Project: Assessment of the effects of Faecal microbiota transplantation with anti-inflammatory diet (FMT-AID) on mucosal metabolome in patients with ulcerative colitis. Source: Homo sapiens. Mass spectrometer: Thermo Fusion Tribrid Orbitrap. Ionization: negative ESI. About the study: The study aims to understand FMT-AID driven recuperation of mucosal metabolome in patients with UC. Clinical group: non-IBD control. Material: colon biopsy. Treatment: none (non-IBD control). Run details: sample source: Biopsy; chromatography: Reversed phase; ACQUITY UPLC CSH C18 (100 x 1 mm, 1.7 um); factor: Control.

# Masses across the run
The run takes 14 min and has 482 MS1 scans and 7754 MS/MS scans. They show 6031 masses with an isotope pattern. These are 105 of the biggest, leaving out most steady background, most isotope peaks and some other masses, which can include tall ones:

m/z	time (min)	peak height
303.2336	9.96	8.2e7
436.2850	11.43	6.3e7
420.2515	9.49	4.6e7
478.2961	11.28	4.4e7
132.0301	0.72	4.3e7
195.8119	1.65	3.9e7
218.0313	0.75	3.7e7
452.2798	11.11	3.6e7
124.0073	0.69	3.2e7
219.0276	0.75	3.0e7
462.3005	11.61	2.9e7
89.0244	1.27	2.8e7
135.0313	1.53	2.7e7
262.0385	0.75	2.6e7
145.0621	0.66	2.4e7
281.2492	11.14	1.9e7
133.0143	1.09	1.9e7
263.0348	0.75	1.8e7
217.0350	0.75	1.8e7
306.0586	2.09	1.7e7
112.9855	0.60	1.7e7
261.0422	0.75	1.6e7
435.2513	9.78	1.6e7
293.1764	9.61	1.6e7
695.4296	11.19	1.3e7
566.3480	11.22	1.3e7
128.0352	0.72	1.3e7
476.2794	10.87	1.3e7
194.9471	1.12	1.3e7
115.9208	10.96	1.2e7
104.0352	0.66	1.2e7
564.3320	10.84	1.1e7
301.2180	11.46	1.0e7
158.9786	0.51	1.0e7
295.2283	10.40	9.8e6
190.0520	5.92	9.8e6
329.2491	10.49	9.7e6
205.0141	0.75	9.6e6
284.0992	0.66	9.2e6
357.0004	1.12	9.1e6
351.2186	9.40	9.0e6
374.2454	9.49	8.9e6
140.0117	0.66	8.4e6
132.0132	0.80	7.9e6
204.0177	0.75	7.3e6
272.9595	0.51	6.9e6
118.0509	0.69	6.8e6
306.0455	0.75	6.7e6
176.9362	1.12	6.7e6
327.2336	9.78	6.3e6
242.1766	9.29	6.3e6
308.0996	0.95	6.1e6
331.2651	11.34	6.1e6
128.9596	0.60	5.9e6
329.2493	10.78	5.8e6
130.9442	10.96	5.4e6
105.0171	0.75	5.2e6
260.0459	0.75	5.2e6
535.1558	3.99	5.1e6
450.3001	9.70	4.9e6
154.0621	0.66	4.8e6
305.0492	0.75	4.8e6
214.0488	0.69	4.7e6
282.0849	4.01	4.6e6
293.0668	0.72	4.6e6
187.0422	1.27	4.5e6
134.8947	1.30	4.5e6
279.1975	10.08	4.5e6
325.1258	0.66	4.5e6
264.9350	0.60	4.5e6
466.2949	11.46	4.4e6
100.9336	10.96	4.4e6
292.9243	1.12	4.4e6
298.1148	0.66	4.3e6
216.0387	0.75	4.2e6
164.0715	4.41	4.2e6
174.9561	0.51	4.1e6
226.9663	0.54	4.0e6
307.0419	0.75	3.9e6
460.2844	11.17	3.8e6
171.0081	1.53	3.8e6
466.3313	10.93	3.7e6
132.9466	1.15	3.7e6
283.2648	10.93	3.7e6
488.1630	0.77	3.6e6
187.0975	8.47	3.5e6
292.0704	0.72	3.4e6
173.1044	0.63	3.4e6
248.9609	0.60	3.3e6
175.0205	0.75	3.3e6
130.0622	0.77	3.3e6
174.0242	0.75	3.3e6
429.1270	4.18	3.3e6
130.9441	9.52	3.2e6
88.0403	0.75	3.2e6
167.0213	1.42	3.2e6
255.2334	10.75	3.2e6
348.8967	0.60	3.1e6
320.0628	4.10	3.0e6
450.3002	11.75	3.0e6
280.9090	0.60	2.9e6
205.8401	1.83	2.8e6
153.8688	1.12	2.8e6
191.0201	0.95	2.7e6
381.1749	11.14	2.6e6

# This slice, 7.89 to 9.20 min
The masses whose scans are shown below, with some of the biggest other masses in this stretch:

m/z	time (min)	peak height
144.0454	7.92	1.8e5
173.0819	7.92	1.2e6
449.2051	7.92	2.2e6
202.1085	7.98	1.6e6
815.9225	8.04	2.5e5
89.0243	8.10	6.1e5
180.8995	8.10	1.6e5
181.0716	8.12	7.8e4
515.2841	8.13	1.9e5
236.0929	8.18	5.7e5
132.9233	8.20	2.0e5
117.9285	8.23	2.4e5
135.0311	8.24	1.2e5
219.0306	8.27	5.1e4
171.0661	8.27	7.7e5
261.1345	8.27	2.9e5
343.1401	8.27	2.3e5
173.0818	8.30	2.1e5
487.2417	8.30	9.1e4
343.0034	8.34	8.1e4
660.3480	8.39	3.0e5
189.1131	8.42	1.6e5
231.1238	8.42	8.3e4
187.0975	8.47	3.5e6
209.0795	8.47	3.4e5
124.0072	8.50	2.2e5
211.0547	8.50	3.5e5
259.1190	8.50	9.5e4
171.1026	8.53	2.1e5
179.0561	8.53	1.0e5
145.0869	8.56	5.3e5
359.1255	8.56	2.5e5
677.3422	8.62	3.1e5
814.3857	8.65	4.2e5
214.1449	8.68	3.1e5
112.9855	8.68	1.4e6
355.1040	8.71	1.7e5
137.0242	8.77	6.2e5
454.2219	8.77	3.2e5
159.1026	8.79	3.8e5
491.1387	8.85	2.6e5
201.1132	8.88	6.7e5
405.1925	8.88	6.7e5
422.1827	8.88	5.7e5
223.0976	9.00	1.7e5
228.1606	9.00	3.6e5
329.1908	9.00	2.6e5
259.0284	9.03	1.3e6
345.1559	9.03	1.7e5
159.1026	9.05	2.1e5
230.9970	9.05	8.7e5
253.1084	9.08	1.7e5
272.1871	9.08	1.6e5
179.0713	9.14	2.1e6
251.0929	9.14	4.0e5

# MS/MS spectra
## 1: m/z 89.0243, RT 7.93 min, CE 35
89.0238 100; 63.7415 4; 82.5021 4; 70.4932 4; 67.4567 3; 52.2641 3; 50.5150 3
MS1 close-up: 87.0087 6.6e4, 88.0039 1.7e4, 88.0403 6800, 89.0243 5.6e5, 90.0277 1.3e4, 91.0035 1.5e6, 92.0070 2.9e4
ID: Best ion formula, uncertain: C3H5O3-. This scan alone may not settle the call.

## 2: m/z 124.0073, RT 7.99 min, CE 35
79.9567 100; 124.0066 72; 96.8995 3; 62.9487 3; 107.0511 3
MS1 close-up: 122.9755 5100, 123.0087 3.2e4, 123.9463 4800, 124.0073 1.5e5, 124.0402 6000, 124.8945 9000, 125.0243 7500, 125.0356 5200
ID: [M-H]- of C2H7NO3S; a weak lead is Taurine, NCCS(=O)(=O)O or something close to it. Estimated probability 0.52.
Chance of each structure for C2H7NO3S [M-H]-:
Taurine, NCCS(=O)(=O)O 0.48
dimethylsulfamic acid, CN(C)S(=O)(=O)O 0.04
other 0.48

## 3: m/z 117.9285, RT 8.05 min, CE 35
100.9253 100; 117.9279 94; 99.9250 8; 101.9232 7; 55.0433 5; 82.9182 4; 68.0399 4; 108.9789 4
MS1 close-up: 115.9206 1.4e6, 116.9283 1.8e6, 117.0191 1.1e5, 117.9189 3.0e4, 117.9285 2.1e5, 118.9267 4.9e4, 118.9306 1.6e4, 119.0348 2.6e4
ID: Reads as inorganic or metal-containing ion. This scan alone may not settle the call. Estimated probability 0.78.

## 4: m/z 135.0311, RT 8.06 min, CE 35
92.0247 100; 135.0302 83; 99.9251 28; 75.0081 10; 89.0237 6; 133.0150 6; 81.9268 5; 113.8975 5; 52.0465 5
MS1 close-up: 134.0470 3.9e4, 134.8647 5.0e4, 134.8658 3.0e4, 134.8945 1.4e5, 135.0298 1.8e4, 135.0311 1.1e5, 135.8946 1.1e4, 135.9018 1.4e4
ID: Precursor loses HNCO to 92.0247. Candidate ion formulas, none certain: C5H3N4O-, score 0.49. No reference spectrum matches. The spectrum may be mixed.

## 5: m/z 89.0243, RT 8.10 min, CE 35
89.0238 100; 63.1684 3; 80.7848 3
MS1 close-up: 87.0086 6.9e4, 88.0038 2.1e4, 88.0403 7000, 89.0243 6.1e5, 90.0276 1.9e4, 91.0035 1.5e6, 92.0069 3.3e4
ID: Composition C3H5O3-; not identified further. This scan alone may not settle the call.

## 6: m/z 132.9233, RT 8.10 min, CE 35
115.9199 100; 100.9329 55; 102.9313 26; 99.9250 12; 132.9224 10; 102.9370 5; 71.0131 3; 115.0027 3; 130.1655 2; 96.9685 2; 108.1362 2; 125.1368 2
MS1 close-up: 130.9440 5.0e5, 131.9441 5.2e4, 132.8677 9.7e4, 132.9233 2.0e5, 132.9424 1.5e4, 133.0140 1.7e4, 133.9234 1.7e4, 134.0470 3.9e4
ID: Reads as inorganic or metal-containing ion. Estimated probability 0.80.

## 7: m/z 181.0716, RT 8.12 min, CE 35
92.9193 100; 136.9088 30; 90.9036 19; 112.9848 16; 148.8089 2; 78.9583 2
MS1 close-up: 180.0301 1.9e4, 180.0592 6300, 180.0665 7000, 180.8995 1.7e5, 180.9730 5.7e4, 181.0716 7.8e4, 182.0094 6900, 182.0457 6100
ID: Best ion formula, uncertain: C6H13O6-. This scan alone may not settle the call. Some main peaks are unassigned, so the spectrum may be mixed. The spectrum may be mixed.

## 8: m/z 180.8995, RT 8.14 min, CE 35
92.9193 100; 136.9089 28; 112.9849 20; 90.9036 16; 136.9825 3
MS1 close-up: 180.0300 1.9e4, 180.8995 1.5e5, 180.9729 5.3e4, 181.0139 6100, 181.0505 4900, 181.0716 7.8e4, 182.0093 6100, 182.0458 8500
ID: Reads as inorganic or metal-containing ion. Estimated probability 0.80. The spectrum may be mixed.

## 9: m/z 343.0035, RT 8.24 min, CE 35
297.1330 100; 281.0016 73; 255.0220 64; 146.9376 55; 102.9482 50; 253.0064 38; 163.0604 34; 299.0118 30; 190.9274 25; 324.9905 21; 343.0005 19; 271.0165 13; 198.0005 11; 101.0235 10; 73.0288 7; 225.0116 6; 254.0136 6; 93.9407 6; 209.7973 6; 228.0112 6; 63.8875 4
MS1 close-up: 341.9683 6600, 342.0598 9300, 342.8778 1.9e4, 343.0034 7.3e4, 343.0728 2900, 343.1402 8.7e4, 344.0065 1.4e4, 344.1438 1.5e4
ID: Best ion formula, uncertain: C15H7N2O6S-. The spectrum may be mixed.

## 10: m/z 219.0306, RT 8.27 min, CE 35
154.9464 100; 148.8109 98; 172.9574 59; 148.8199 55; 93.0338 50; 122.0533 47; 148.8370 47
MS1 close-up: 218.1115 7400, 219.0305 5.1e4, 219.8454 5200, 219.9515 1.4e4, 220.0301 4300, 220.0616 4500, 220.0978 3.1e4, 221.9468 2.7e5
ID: Reads as inorganic or metal-containing ion. Estimated probability 0.65.

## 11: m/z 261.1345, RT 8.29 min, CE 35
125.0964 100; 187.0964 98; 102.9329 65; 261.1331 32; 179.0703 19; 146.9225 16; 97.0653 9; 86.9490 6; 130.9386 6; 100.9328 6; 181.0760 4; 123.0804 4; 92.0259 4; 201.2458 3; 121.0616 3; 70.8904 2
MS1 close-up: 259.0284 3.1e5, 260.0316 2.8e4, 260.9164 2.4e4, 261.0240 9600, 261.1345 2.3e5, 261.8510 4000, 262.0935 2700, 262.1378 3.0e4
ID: Composition C12H21O6-; not identified further. Estimated probability 1.00.
Peak assignments:
261.1331 = C12H21O6- (precursor)
187.0964 = C9H15O4- loss of C3H6O2
179.0703 = C10H11O3-
125.0964 = C8H13O- loss of C4H8O5
97.0653 = C6H9O- loss of C6H12O5

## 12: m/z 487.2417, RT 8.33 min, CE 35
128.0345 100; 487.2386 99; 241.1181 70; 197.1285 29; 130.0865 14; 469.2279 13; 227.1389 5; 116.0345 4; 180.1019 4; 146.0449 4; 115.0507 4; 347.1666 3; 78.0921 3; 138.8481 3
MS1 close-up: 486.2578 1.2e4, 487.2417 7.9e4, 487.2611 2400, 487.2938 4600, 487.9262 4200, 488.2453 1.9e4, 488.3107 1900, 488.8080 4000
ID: Ion C21H35N4O9-, likely [M-H]- of C21H36N4O9; structure open. Estimated probability 0.95. Class: Carboxylic acids and derivatives.
Peak assignments:
487.2386 = C21H35N4O9- (precursor)
469.2279 = C21H33N4O8- loss of H2O
241.1181 = C11H17N2O4-
227.1389 = C11H19N2O3-
197.1285 = C10H17N2O2-
130.0865 = C6H12NO2-
128.0345 = C5H6NO3-
116.0345 = C4H6NO3-

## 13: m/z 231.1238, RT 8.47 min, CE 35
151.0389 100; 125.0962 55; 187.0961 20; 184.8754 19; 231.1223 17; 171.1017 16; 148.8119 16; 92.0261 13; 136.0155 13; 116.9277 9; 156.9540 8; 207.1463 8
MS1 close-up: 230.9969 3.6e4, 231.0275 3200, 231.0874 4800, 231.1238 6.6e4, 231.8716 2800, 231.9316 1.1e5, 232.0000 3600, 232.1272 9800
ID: Composition C11H19O5-; not identified further. Estimated probability 0.92.
Peak assignments:
231.1223 = C11H19O5- (precursor)
187.0961 = C9H15O4- loss of C2H4O
171.1017 = C9H15O3- loss of C2H4O2
151.0389 = C8H7O3-
125.0962 = C8H13O- loss of C3H6O4
92.0261 = C6H4O-•

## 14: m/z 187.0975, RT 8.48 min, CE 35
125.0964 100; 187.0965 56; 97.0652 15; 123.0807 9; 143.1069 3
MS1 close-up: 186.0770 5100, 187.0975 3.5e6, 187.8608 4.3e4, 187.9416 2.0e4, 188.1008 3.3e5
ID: Composition C9H15O4-; not identified further. Estimated probability 1.00.
Peak assignments:
187.0965 = C9H15O4- (precursor)
125.0964 = C8H13O- loss of CH2O3
123.0807 = C8H11O- loss of CH2O2 + H2O
97.0652 = C6H9O- loss of C3H6O3

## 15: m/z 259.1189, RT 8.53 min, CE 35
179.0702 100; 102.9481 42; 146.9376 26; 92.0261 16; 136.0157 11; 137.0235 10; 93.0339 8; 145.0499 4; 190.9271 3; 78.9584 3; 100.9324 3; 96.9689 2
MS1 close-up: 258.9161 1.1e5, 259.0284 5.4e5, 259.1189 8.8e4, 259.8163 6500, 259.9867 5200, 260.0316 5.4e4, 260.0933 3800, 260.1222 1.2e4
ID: Ion C12H19O6-, likely [M-H]- of C12H20O6; structure open. Estimated probability 0.80. The spectrum may be mixed.
Peak assignments:
179.0702 = C10H11O3-
137.0235 = C7H5O3-
136.0157 = C7H4O3-•
93.0339 = C6H5O- loss of C6H14O5
92.0261 = C6H4O-•

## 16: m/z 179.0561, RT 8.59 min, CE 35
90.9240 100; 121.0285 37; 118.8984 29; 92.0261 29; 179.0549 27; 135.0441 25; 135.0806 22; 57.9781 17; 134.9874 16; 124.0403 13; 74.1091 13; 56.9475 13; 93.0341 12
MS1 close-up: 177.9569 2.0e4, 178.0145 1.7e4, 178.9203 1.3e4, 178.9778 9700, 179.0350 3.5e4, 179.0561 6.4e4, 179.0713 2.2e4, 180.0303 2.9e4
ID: Best ion formula, uncertain: C6H11O6-. This scan alone may not settle the call. Some main peaks are unassigned, so the spectrum may be mixed. The spectrum may be mixed.

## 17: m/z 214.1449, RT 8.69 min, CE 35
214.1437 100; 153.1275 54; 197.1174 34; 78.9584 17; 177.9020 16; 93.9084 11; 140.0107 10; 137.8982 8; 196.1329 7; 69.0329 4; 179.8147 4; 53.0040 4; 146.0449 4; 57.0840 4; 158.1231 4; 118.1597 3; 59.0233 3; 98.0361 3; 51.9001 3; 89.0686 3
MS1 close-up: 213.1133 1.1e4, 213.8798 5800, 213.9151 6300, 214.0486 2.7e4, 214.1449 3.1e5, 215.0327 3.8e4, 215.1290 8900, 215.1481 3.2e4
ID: Ion C11H20NO3-, likely [M-H]- of C11H21NO3; structure open. Estimated probability 0.96.
Chance of each structure for C11H21NO3 [M-H]-:
11-amino-11-oxoundecanoic acid, NC(=O)CCCCCCCCCC(=O)O (in silico) 0.17
other 0.83
Peak assignments:
214.1437 = C11H20NO3- (precursor)
197.1174 = C11H17O3- loss of NH3
196.1329 = C11H18NO2- loss of H2O
153.1275 = C10H17O- loss of CH3NO2
53.0040 = C3HO- loss of C8H19NO2

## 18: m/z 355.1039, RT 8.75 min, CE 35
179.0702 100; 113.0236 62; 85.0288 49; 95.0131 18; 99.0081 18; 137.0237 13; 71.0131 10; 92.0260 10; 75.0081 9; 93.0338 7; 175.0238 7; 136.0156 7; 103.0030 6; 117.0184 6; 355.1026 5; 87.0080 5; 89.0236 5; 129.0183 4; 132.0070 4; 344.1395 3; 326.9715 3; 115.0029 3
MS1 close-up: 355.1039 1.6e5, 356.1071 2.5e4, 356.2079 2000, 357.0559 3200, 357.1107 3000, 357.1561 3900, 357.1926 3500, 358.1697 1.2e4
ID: Ion C16H19O9-, likely [M-H]- of C16H20O9; structure open. Estimated probability 0.99.
Chance of each structure for C16H20O9 [M-H]-:
CCCOC(=O)c1ccc(OC2OC(C(=O)O)C(O)C(O)C2O)cc1 (in silico) 0.15
CC(C)OC(=O)c1ccc(OC2OC(C(=O)O)C(O)C(O)C2O)cc1 (in silico) 0.03
other 0.82
Peak assignments:
355.1026 = C16H19O9- (precursor)
179.0702 = C10H11O3- loss of C6H8O6
175.0238 = C6H7O6- loss of C10H12O3
137.0237 = C7H5O3-
129.0183 = C5H5O4-
117.0184 = C4H5O4-
113.0236 = C5H5O3-
103.0030 = C3H3O4-
99.0081 = C4H3O3-
95.0131 = C5H3O2-
93.0338 = C6H5O-
92.0260 = C6H4O-•
89.0236 = C3H5O3-
87.0080 = C3H3O3-
85.0288 = C4H5O2-
75.0081 = C2H3O3-
71.0131 = C3H3O2-

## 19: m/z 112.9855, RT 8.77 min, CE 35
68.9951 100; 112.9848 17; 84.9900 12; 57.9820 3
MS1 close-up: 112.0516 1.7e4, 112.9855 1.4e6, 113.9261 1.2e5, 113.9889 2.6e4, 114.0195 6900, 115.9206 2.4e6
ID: Ion C2F3O2-, likely [M-H]- of C2HF3O2; structure open. Estimated probability 0.95.
Chance of each structure for C2HF3O2 [M-H]-:
Trifluoroacetic acid, O=C(O)C(F)(F)F 0.49
2,2-difluoro-2-hydroxyacetyl fluoride, O=C(F)C(O)(F)F 0.16
other 0.35
Peak assignments:
112.9848 = C2F3O2- (precursor)
84.9900 = CF3O- loss of CO
68.9951 = CF3- loss of CO2

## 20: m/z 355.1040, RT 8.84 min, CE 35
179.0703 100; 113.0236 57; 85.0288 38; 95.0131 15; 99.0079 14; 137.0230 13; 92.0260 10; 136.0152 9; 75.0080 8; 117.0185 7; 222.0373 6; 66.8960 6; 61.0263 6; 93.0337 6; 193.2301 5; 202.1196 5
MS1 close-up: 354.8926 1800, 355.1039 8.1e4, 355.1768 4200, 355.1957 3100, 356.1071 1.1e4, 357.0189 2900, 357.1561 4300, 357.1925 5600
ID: Composition C16H19O9-; not identified further. Estimated probability 1.00. Class: Organooxygen compounds.
Peak assignments:
179.0703 = C10H11O3- loss of C6H8O6
137.0230 = C7H5O3-
117.0185 = C4H5O4-
113.0236 = C5H5O3-
99.0079 = C4H3O3-
95.0131 = C5H3O2-
93.0337 = C6H5O-
85.0288 = C4H5O2-
75.0080 = C2H3O3-

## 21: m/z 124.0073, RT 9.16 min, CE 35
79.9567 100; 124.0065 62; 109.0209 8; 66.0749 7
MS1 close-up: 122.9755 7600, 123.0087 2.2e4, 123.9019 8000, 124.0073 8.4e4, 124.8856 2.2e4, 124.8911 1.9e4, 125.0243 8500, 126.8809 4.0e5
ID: Ion C2H6NO3S-, likely [M-H]- of C2H7NO3S; structure open. Estimated probability 0.93.
Chance of each structure for C2H7NO3S [M-H]-:
Taurine, NCCS(=O)(=O)O 0.48
dimethylsulfamic acid, CN(C)S(=O)(=O)O 0.03
other 0.49

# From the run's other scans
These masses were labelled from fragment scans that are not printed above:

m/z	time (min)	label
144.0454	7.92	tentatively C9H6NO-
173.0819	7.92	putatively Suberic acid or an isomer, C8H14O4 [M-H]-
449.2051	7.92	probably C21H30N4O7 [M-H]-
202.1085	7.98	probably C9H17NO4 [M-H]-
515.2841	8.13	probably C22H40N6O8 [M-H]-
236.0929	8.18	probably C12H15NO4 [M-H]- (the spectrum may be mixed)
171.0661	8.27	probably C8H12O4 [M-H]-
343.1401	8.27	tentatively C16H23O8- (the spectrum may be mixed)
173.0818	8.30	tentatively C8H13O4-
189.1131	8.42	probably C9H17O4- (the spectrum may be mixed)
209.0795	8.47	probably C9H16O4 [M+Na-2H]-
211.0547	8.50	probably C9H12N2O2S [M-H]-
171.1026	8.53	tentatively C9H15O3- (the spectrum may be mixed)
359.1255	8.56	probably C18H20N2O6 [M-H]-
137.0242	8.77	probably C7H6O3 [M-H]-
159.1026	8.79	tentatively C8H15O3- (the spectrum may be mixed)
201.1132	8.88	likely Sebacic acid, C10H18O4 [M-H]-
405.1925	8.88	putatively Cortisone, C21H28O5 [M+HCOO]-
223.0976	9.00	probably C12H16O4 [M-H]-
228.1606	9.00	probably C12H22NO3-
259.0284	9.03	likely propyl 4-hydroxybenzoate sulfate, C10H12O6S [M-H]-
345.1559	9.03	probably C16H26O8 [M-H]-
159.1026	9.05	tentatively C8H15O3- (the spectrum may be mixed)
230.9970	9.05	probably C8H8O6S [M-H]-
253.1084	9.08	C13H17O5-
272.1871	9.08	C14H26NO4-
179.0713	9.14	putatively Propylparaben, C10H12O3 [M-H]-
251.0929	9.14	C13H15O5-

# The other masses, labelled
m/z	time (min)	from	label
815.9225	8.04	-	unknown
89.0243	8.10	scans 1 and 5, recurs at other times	tentatively C3H5O3- (perhaps background, or a peak's tail)
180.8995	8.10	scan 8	probably an inorganic or metal-containing ion
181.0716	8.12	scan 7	tentatively C6H13O6- (the spectrum may be mixed)
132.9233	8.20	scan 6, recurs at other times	probably an inorganic or metal-containing ion (perhaps background, or a peak's tail)
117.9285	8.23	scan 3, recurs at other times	probably an inorganic or metal-containing ion (perhaps background, or a peak's tail)
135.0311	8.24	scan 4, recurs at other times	unknown (perhaps background, or a peak's tail)
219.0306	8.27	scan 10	probably an inorganic or metal-containing ion
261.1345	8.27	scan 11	C12H21O6-
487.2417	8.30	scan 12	probably C21H36N4O9 [M-H]-
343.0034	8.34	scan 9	tentatively C15H7N2O6S- (the spectrum may be mixed)
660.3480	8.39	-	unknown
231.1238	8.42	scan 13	C11H19O5-
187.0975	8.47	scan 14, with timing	probably [M-H]- of the molecule that gives 209.0795 (C9H16O4)
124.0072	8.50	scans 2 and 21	tentatively Taurine or an isomer, C2H7NO3S [M-H]-
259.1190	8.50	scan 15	probably C12H20O6 [M-H]- (the spectrum may be mixed)
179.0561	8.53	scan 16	tentatively C6H11O6- (the spectrum may be mixed)
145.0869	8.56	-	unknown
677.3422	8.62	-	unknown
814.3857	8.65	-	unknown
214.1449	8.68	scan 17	probably C11H21NO3 [M-H]-
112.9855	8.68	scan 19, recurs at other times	probably C2HF3O2 [M-H]- (perhaps background, or a peak's tail)
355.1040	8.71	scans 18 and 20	probably C16H20O9 [M-H]-
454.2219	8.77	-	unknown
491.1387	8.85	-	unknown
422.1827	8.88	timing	probably [M+NO3]- of the molecule that gives 405.1925 (putatively Cortisone)
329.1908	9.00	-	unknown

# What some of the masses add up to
- At 8.47 min, 2 masses probably come from one molecule, C9H16O4: 209.0795 [M+Na-2H]- and 187.0975 [M-H]-.
- At 8.88 min, 2 masses probably come from one molecule, putatively Cortisone (C21H28O5): 405.1925 [M+HCOO]- and 422.1827 [M+NO3]-.